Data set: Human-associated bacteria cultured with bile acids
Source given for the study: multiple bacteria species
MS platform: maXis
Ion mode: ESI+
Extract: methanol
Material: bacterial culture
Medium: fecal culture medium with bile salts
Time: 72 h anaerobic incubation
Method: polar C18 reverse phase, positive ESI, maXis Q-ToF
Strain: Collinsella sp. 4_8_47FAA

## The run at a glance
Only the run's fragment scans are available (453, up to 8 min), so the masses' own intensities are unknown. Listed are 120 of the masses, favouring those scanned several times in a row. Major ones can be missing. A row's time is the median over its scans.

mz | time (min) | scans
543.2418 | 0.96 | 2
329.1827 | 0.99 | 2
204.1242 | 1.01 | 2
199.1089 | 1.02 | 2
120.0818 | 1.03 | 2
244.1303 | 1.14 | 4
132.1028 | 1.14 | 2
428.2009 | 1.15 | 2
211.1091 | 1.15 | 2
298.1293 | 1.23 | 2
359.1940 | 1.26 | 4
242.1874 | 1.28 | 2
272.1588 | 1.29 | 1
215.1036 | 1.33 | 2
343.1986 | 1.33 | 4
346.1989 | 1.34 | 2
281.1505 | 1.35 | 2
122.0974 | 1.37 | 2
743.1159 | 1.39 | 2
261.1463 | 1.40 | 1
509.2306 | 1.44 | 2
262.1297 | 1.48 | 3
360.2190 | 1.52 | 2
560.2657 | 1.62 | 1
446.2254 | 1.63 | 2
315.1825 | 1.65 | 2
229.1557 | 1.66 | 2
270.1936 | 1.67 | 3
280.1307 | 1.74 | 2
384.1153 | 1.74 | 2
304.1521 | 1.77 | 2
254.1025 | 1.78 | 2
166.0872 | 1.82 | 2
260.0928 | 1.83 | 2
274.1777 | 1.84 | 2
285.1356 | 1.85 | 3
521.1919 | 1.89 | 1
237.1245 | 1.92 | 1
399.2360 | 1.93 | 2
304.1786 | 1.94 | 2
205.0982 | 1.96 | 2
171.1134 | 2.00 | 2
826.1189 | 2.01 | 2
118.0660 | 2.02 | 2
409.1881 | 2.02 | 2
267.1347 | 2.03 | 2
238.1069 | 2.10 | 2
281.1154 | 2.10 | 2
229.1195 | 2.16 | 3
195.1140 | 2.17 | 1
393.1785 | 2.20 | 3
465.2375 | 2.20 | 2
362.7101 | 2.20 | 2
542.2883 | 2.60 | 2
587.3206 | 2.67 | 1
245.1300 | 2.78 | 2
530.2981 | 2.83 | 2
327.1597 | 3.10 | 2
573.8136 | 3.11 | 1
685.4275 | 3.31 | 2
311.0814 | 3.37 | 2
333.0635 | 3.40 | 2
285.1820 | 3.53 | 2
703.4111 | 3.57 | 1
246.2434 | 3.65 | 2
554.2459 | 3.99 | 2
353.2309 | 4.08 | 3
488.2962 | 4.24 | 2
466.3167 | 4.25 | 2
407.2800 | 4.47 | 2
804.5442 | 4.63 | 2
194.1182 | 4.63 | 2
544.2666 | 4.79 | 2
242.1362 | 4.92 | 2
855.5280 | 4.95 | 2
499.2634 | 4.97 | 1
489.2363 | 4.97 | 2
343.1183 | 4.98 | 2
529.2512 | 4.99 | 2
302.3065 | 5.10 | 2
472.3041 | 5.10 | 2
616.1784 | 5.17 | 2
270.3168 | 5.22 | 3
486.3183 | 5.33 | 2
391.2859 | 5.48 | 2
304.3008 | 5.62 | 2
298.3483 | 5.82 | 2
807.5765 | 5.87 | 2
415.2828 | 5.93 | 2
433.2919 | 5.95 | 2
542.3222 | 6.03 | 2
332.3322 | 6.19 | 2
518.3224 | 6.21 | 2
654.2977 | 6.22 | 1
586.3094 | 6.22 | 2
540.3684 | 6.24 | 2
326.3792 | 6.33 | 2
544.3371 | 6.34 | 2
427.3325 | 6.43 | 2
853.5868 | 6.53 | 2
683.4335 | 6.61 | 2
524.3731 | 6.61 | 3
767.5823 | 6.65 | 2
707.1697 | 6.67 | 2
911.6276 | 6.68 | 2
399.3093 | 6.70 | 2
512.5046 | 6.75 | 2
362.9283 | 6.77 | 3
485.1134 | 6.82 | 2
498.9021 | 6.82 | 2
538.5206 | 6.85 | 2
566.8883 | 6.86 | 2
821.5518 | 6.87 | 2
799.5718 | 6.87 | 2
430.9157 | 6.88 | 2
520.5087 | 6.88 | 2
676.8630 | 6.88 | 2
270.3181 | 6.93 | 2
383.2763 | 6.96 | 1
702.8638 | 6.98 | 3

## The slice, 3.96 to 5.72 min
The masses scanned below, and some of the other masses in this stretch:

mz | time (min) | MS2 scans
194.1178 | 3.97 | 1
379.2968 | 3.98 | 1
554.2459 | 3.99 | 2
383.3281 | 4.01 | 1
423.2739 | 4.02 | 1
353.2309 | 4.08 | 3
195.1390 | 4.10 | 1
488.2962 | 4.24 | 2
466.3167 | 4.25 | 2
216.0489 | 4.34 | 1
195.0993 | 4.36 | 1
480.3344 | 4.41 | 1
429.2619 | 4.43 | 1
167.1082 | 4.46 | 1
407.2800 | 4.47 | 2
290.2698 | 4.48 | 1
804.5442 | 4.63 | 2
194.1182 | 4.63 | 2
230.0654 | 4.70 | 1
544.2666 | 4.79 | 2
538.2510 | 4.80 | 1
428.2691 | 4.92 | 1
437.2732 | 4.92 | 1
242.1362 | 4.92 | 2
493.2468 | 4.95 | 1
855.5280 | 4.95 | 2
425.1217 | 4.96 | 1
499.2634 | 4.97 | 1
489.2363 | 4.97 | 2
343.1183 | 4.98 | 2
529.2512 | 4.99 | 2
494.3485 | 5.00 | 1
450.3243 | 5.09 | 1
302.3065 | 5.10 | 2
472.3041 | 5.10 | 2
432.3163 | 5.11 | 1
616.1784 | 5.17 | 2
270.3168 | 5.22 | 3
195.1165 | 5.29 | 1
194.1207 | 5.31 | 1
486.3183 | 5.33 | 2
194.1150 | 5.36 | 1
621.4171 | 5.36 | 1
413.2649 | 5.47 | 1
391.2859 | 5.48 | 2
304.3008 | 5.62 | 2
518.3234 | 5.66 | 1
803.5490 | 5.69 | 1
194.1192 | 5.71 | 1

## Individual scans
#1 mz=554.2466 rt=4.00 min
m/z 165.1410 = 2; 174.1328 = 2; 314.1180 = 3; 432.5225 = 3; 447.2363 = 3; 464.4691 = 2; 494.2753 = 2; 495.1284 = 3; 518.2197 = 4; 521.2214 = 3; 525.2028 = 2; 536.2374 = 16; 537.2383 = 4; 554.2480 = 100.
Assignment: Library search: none. Formula: undetermined. Precursor loses H2O to 536.2374.

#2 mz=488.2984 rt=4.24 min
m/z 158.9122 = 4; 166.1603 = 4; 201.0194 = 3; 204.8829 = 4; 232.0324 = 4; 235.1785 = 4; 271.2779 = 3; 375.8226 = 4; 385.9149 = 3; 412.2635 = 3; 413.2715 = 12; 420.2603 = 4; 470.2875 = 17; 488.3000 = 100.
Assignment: Ion formula probably C26H43NNaO6+.

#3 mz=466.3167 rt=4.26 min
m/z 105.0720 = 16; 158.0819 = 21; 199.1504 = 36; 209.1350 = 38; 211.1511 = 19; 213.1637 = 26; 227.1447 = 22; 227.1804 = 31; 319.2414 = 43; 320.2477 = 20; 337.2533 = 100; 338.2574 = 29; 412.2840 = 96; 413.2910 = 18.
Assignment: [M+H]+ of C26H43NO6, probably glycocholic acid, CC(CCC(=O)NCC(=O)O)C1CCC2C3C(O)CC4CC(O)CCC4(C)C3CC(O)C12C. Likely class: Steroids and steroid derivatives.
Possible structures for C26H43NO6 [M+H]+ (probability): glycocholic acid, CC(CCC(=O)NCC(=O)O)C1CCC2C3C(O)CC4CC(O)CCC4(C)C3CC(O)C12C 87%; something else 13%
Assigned peaks: 413.2910: C23H41O6+; 412.2840: C23H40O6+•; 337.2533: C24H33O+; 227.1804: C17H23+; 227.1447: C16H19O+; 209.1350: C16H17+; 199.1504: C15H19+; 158.0819: C7H12NO3+ (*C(C)CCC(=O)NCC(=O)O)

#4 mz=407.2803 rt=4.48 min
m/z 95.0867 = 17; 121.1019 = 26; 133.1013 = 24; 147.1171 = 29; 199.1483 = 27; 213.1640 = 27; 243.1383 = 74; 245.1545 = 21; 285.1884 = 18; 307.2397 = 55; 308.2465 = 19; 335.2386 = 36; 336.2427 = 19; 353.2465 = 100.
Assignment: [M+H]+ of C24H38O5, probably 3-alpha-7-beta-12-keto, CC(CCC(=O)O)C1CCC2C3C(O)CC4CC(O)CCC4(C)C3CC(=O)C12C.

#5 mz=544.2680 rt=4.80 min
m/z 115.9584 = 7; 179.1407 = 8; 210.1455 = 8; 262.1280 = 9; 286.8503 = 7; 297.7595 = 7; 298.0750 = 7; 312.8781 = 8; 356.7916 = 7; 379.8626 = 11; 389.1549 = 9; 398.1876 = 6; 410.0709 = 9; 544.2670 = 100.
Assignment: Ion formula probably C31H39NNaO6+. A better scan would help confirm this.

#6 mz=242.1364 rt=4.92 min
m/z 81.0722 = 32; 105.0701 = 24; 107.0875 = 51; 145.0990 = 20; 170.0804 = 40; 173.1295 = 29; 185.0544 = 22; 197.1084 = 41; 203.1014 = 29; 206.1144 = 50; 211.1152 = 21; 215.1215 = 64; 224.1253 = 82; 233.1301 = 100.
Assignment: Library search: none. Formula: undetermined.

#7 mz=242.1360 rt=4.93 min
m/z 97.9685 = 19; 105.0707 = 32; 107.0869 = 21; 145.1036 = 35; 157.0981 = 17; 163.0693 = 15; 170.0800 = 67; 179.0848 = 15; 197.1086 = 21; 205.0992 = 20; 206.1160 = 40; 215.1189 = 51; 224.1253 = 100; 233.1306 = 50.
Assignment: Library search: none. Formula: undetermined. Precursor loses 2 H2O to 206.1160.

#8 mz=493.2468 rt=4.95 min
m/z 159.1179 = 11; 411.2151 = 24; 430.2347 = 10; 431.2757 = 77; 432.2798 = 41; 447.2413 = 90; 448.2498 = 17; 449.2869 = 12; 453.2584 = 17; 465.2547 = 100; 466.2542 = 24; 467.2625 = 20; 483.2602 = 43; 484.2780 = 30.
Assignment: Ion formula probably C27H33N4O5+. A better scan would help confirm this. Some main peaks are unassigned, so the spectrum may be mixed.

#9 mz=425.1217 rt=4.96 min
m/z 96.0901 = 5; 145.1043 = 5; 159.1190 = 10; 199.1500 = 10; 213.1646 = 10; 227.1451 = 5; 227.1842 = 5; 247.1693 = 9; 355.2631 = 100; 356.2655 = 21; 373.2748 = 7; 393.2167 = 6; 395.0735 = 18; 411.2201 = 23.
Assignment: Ion formula probably C21H22NaO8+. A better scan would help confirm this. Some main peaks are unassigned, so the spectrum may be mixed.

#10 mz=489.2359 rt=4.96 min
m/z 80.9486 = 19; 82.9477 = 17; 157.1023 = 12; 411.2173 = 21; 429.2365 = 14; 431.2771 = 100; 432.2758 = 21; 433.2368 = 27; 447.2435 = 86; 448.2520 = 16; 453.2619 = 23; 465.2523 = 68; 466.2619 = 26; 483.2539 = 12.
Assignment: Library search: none. Formula: undetermined. Precursor loses HCl to 453.2619. Small ions: 157.1023 C12H13+.

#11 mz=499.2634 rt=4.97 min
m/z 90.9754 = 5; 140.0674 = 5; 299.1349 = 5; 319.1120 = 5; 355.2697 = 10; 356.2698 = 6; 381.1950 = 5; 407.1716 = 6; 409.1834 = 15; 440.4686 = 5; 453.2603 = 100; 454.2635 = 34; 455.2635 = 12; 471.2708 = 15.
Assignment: Ion formula probably C27H40NaO7+. A better scan would help confirm this.

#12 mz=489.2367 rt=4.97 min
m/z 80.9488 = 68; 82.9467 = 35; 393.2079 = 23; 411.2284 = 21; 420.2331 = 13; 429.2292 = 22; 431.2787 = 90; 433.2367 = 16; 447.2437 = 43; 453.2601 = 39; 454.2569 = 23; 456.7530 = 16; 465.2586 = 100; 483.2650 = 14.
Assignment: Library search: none. Formula: undetermined.

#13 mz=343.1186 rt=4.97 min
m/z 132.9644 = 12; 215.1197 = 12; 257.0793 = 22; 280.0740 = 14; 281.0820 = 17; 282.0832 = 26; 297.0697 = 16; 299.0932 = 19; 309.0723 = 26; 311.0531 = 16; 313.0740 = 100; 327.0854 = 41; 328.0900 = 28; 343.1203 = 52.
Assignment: Likely formula C19H18O6 ([M+H]+, ion C19H19O6+).

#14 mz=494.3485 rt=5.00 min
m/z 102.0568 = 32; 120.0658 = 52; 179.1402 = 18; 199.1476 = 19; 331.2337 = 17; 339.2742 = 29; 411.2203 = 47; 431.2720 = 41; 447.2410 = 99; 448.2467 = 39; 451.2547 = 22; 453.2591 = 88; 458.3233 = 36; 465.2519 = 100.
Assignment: Ion formula probably C28H48NO6+. Some main peaks are unassigned, so the spectrum may be mixed.

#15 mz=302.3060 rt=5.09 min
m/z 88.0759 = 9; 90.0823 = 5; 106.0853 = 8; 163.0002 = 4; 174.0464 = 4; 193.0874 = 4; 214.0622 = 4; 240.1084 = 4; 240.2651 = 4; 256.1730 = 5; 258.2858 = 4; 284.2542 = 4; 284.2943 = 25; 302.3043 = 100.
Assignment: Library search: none. Formula: undetermined. Small ions: 88.0759 C4H10NO+.

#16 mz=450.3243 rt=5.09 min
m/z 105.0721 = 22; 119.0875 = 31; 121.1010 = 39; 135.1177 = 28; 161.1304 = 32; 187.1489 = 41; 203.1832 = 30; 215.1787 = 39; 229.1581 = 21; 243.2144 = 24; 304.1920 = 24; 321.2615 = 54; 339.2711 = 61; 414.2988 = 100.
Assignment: Ion formula C26H44NO5+; adduct and structure open. A better scan would help confirm this.

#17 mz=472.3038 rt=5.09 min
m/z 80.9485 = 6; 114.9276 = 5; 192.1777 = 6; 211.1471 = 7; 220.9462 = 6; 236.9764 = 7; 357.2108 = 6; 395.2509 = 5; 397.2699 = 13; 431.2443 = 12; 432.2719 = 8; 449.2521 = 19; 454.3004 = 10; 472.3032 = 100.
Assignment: Ion formula probably C26H43NNaO5+.

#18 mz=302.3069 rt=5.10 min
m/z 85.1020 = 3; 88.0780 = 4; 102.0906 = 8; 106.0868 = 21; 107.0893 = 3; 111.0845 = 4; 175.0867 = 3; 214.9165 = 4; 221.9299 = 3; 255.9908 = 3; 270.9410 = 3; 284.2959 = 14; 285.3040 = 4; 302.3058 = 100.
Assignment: Likely formula C18H39NO2 ([M+H]+, ion C18H40NO2+).

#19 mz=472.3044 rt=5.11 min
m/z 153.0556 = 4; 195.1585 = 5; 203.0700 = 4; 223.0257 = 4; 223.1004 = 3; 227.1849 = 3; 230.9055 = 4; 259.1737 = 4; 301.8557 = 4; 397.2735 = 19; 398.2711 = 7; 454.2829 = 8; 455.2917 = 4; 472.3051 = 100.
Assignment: Ion formula C26H43NNaO5+; adduct and structure open. A better scan would help confirm this.

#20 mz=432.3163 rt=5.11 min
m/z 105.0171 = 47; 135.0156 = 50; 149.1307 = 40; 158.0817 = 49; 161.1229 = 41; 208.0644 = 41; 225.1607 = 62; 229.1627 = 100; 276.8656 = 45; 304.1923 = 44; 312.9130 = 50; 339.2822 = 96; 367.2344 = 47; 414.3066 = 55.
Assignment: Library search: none. Formula: undetermined. Precursor loses H2O to 414.3066.

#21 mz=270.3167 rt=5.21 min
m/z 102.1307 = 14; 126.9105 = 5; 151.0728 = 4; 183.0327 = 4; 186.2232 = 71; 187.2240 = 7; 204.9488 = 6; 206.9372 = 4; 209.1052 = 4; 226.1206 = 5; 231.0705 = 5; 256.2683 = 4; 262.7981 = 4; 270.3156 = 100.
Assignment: Ion formula C18H40N+; adduct and structure open. A better scan would help confirm this.
Assigned peaks: 270.3156: precursor; 186.2232: C12H28N+

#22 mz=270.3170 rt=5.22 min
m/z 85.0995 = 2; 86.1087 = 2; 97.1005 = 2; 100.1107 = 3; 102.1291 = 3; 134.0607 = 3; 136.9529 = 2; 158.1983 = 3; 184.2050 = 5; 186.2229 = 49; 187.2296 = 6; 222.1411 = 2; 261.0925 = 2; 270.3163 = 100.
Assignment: Ion formula probably C18H40N+. Likely class: Organonitrogen compounds. A better scan would help confirm this.
Assigned peaks: 270.3163: precursor; 186.2229: C12H28N+; 102.1291: C6H16N+

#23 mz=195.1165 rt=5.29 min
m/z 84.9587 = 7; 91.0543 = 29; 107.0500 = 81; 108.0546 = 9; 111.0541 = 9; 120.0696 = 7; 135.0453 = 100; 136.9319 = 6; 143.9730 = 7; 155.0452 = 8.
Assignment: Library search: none. Formula: undetermined. Small ions: 91.0543 C7H7+.

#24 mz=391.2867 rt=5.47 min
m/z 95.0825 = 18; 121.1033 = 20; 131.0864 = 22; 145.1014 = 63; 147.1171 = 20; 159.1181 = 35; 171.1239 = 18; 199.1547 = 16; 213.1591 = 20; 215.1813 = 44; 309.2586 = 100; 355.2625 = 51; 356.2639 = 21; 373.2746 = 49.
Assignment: Likely formula C24H38O4 ([M+H]+, ion C24H39O4+). Likely class: Steroids and steroid derivatives. A better scan would help confirm this.
Assigned peaks: 373.2746: C24H37O3+; 309.2586: C23H33+; 215.1813: C16H23+; 159.1181: C12H15+; 147.1171: C11H15+; 145.1014: C11H13+; 131.0864: C10H11+

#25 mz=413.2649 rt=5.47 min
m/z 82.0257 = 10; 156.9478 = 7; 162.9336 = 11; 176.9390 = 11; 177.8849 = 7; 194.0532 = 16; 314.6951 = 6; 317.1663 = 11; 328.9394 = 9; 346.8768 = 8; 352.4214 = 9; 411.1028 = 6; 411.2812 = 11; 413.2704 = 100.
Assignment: Comes out with scan 24, and the two masses fit one molecule, C24H38O4, as [M+H]+ there and [M+Na]+ here. So this ion is probably C24H38NaO4+.

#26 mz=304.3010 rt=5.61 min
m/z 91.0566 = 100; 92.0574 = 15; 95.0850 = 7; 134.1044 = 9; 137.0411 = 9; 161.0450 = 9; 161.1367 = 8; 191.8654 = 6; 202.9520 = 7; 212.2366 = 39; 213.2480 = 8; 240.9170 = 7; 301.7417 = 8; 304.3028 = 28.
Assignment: Ion formula C21H38N+; adduct and structure open. A better scan would help confirm this. Some main peaks are unassigned, so the spectrum may be mixed.

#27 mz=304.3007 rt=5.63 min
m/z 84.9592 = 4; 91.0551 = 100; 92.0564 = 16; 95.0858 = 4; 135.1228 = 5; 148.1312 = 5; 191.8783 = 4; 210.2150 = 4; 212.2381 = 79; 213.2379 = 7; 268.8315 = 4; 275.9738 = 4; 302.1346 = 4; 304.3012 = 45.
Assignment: [M]+ of C21H38N; probably Benzododecinium, CCCCCCCCCCCC[N+](C)(C)Cc1ccccc1 or a near isomer. A better scan would help confirm this.
Assigned peaks: 304.3012: precursor; 212.2381: C14H30N+; 91.0551: C7H7+

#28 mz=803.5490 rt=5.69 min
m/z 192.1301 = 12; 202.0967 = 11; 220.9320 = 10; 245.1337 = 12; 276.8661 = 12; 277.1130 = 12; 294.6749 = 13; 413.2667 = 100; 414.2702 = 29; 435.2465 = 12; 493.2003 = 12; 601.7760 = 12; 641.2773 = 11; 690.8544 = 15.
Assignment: Ion formula probably C48H76NaO8+. A better scan would help confirm this.

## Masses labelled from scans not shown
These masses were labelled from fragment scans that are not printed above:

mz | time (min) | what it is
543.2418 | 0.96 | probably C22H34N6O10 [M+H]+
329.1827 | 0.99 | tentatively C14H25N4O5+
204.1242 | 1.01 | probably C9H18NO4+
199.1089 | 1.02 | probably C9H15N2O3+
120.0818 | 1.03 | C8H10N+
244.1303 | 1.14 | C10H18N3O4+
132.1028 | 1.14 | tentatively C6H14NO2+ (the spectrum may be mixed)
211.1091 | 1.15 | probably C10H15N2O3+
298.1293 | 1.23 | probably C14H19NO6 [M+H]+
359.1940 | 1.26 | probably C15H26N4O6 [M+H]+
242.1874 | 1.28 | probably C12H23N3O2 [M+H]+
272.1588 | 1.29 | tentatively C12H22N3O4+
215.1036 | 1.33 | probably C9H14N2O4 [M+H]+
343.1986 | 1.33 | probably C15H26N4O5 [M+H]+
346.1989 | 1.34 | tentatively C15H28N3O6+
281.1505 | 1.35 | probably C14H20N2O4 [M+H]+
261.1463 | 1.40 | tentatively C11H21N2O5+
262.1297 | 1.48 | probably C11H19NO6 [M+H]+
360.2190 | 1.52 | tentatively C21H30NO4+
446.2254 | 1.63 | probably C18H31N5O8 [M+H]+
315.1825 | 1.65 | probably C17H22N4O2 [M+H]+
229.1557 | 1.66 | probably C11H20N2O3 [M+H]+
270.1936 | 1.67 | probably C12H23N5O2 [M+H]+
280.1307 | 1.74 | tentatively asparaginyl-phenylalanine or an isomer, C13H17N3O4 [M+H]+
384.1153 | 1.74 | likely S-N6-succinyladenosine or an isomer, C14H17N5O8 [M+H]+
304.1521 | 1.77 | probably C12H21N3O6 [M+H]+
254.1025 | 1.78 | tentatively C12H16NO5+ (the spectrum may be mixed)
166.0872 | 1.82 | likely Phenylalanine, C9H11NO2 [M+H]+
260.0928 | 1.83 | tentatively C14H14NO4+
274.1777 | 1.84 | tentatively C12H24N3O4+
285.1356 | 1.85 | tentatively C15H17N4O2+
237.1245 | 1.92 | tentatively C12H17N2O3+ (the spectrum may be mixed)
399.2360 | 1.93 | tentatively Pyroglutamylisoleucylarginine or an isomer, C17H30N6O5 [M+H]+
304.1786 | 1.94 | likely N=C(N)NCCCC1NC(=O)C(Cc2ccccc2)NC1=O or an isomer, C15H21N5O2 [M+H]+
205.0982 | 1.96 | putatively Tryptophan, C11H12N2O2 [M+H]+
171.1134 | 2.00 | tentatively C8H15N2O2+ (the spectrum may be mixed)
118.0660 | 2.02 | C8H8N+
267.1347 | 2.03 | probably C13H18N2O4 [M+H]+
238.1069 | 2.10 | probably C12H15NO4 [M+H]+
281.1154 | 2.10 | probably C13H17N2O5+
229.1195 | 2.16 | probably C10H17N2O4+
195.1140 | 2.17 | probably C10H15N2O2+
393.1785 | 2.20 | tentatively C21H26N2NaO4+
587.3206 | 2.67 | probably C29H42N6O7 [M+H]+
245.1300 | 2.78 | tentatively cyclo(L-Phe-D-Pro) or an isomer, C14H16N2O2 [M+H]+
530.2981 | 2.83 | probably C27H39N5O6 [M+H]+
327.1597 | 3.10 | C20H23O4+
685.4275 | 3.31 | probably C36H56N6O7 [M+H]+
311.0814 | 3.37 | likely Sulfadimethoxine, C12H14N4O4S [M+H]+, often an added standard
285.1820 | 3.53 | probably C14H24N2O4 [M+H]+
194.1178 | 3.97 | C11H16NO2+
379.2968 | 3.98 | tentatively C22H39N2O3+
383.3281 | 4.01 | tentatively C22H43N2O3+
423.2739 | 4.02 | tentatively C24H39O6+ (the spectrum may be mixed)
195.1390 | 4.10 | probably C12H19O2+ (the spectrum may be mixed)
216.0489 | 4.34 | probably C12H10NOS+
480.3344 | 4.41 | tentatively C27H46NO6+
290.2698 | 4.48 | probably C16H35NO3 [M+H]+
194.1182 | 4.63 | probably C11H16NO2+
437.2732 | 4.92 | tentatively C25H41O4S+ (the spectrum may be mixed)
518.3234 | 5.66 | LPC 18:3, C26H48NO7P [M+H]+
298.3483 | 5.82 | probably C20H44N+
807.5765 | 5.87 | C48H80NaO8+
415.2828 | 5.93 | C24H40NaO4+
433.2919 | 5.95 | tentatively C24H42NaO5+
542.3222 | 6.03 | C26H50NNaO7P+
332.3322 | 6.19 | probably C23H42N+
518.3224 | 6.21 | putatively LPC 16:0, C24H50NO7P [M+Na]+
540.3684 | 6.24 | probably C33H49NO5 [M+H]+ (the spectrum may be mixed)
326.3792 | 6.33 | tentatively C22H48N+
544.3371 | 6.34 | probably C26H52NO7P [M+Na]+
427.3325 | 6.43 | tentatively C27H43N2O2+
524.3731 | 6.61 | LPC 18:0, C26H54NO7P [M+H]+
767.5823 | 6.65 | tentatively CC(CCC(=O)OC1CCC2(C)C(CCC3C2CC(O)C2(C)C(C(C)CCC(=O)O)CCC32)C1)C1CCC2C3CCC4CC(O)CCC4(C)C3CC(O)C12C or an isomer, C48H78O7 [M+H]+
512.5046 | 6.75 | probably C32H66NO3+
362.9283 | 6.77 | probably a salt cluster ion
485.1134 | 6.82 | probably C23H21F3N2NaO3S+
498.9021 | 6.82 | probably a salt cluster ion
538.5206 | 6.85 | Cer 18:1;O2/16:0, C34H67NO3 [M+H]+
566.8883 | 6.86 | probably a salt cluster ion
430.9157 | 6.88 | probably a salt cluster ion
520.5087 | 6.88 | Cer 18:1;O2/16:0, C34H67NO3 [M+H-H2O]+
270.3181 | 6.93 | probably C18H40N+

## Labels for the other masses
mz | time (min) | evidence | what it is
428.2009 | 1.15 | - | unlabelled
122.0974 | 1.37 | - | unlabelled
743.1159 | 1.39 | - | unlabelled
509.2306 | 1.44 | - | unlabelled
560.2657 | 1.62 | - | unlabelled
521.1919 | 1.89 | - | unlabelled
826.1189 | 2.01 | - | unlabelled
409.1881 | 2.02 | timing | probably [2M+H]+ of the molecule that gives 205.0982 (putatively Tryptophan)
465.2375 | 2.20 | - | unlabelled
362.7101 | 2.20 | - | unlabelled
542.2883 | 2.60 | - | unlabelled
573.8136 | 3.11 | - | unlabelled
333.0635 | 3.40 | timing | probably [M+Na]+ of the molecule that gives 311.0814 (likely Sulfadimethoxine), often an added standard
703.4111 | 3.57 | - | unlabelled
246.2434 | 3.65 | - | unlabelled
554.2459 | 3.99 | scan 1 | unlabelled
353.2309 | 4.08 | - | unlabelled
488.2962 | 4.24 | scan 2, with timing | probably [M+Na]+ of the molecule that gives 466.3167 (likely glycocholic acid)
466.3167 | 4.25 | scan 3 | likely glycocholic acid, C26H43NO6 [M+H]+
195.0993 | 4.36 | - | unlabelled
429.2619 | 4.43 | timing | probably [M+Na]+ of the molecule that gives 407.2800 (likely 3-alpha-7-beta-12-keto)
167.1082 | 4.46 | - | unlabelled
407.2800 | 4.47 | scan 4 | likely 3-alpha-7-beta-12-keto, C24H38O5 [M+H]+
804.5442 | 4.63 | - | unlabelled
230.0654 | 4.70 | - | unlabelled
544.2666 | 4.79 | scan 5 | tentatively C31H39NNaO6+
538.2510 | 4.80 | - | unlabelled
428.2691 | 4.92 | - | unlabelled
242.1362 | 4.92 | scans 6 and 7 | unlabelled
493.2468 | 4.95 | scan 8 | tentatively C27H33N4O5+ (the spectrum may be mixed)
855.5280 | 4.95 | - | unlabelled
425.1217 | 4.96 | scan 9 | tentatively C21H22NaO8+ (the spectrum may be mixed)
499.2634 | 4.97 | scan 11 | tentatively C27H40NaO7+
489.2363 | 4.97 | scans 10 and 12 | unlabelled
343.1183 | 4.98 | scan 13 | probably C19H18O6 [M+H]+
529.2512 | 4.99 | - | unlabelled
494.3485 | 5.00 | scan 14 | tentatively C28H48NO6+ (the spectrum may be mixed)
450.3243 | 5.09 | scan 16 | probably C26H44NO5+
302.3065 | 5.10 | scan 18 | probably C18H39NO2 [M+H]+
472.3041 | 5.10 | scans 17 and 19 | tentatively C26H43NNaO5+
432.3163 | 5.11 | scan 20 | unlabelled
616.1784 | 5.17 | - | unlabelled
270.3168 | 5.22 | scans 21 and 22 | probably C18H40N+
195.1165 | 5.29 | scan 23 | unlabelled
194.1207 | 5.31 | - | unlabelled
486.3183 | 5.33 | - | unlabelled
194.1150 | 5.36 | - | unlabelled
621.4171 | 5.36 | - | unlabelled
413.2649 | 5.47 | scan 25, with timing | probably [M+Na]+ of the molecule that gives 391.2859 (C24H38O4)
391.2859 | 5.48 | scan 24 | probably C24H38O4 [M+H]+
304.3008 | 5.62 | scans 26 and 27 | likely Benzododecinium or an isomer, C21H38N [M]+, usually a lab contaminant
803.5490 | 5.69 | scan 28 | tentatively C48H76NaO8+
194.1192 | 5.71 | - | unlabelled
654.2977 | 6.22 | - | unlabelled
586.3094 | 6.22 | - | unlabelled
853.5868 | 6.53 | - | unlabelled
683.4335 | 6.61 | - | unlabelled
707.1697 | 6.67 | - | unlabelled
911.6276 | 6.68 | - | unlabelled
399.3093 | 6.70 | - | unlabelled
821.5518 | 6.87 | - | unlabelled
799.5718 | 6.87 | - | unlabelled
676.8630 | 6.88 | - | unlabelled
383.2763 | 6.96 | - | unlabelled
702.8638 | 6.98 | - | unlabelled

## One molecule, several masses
- At 1.96 min, 2 masses probably come from one molecule, putatively Tryptophan (C11H12N2O2): 205.0982 [M+H]+ and 409.1881 [2M+H]+.
- At 3.37 min, 2 masses probably come from one molecule, likely Sulfadimethoxine (C12H14N4O4S), often an added standard: 311.0814 [M+H]+ and 333.0635 [M+Na]+.
- At 4.25 min, 2 masses probably come from one molecule, likely glycocholic acid (C26H43NO6): 466.3167 [M+H]+ and 488.2962 [M+Na]+.
- At 4.47 min, 2 masses probably come from one molecule, likely 3-alpha-7-beta-12-keto (C24H38O5): 407.2800 [M+H]+ and 429.2619 [M+Na]+.
- At 5.48 min, 2 masses probably come from one molecule, C24H38O4: 391.2859 [M+H]+ and 413.2649 [M+Na]+.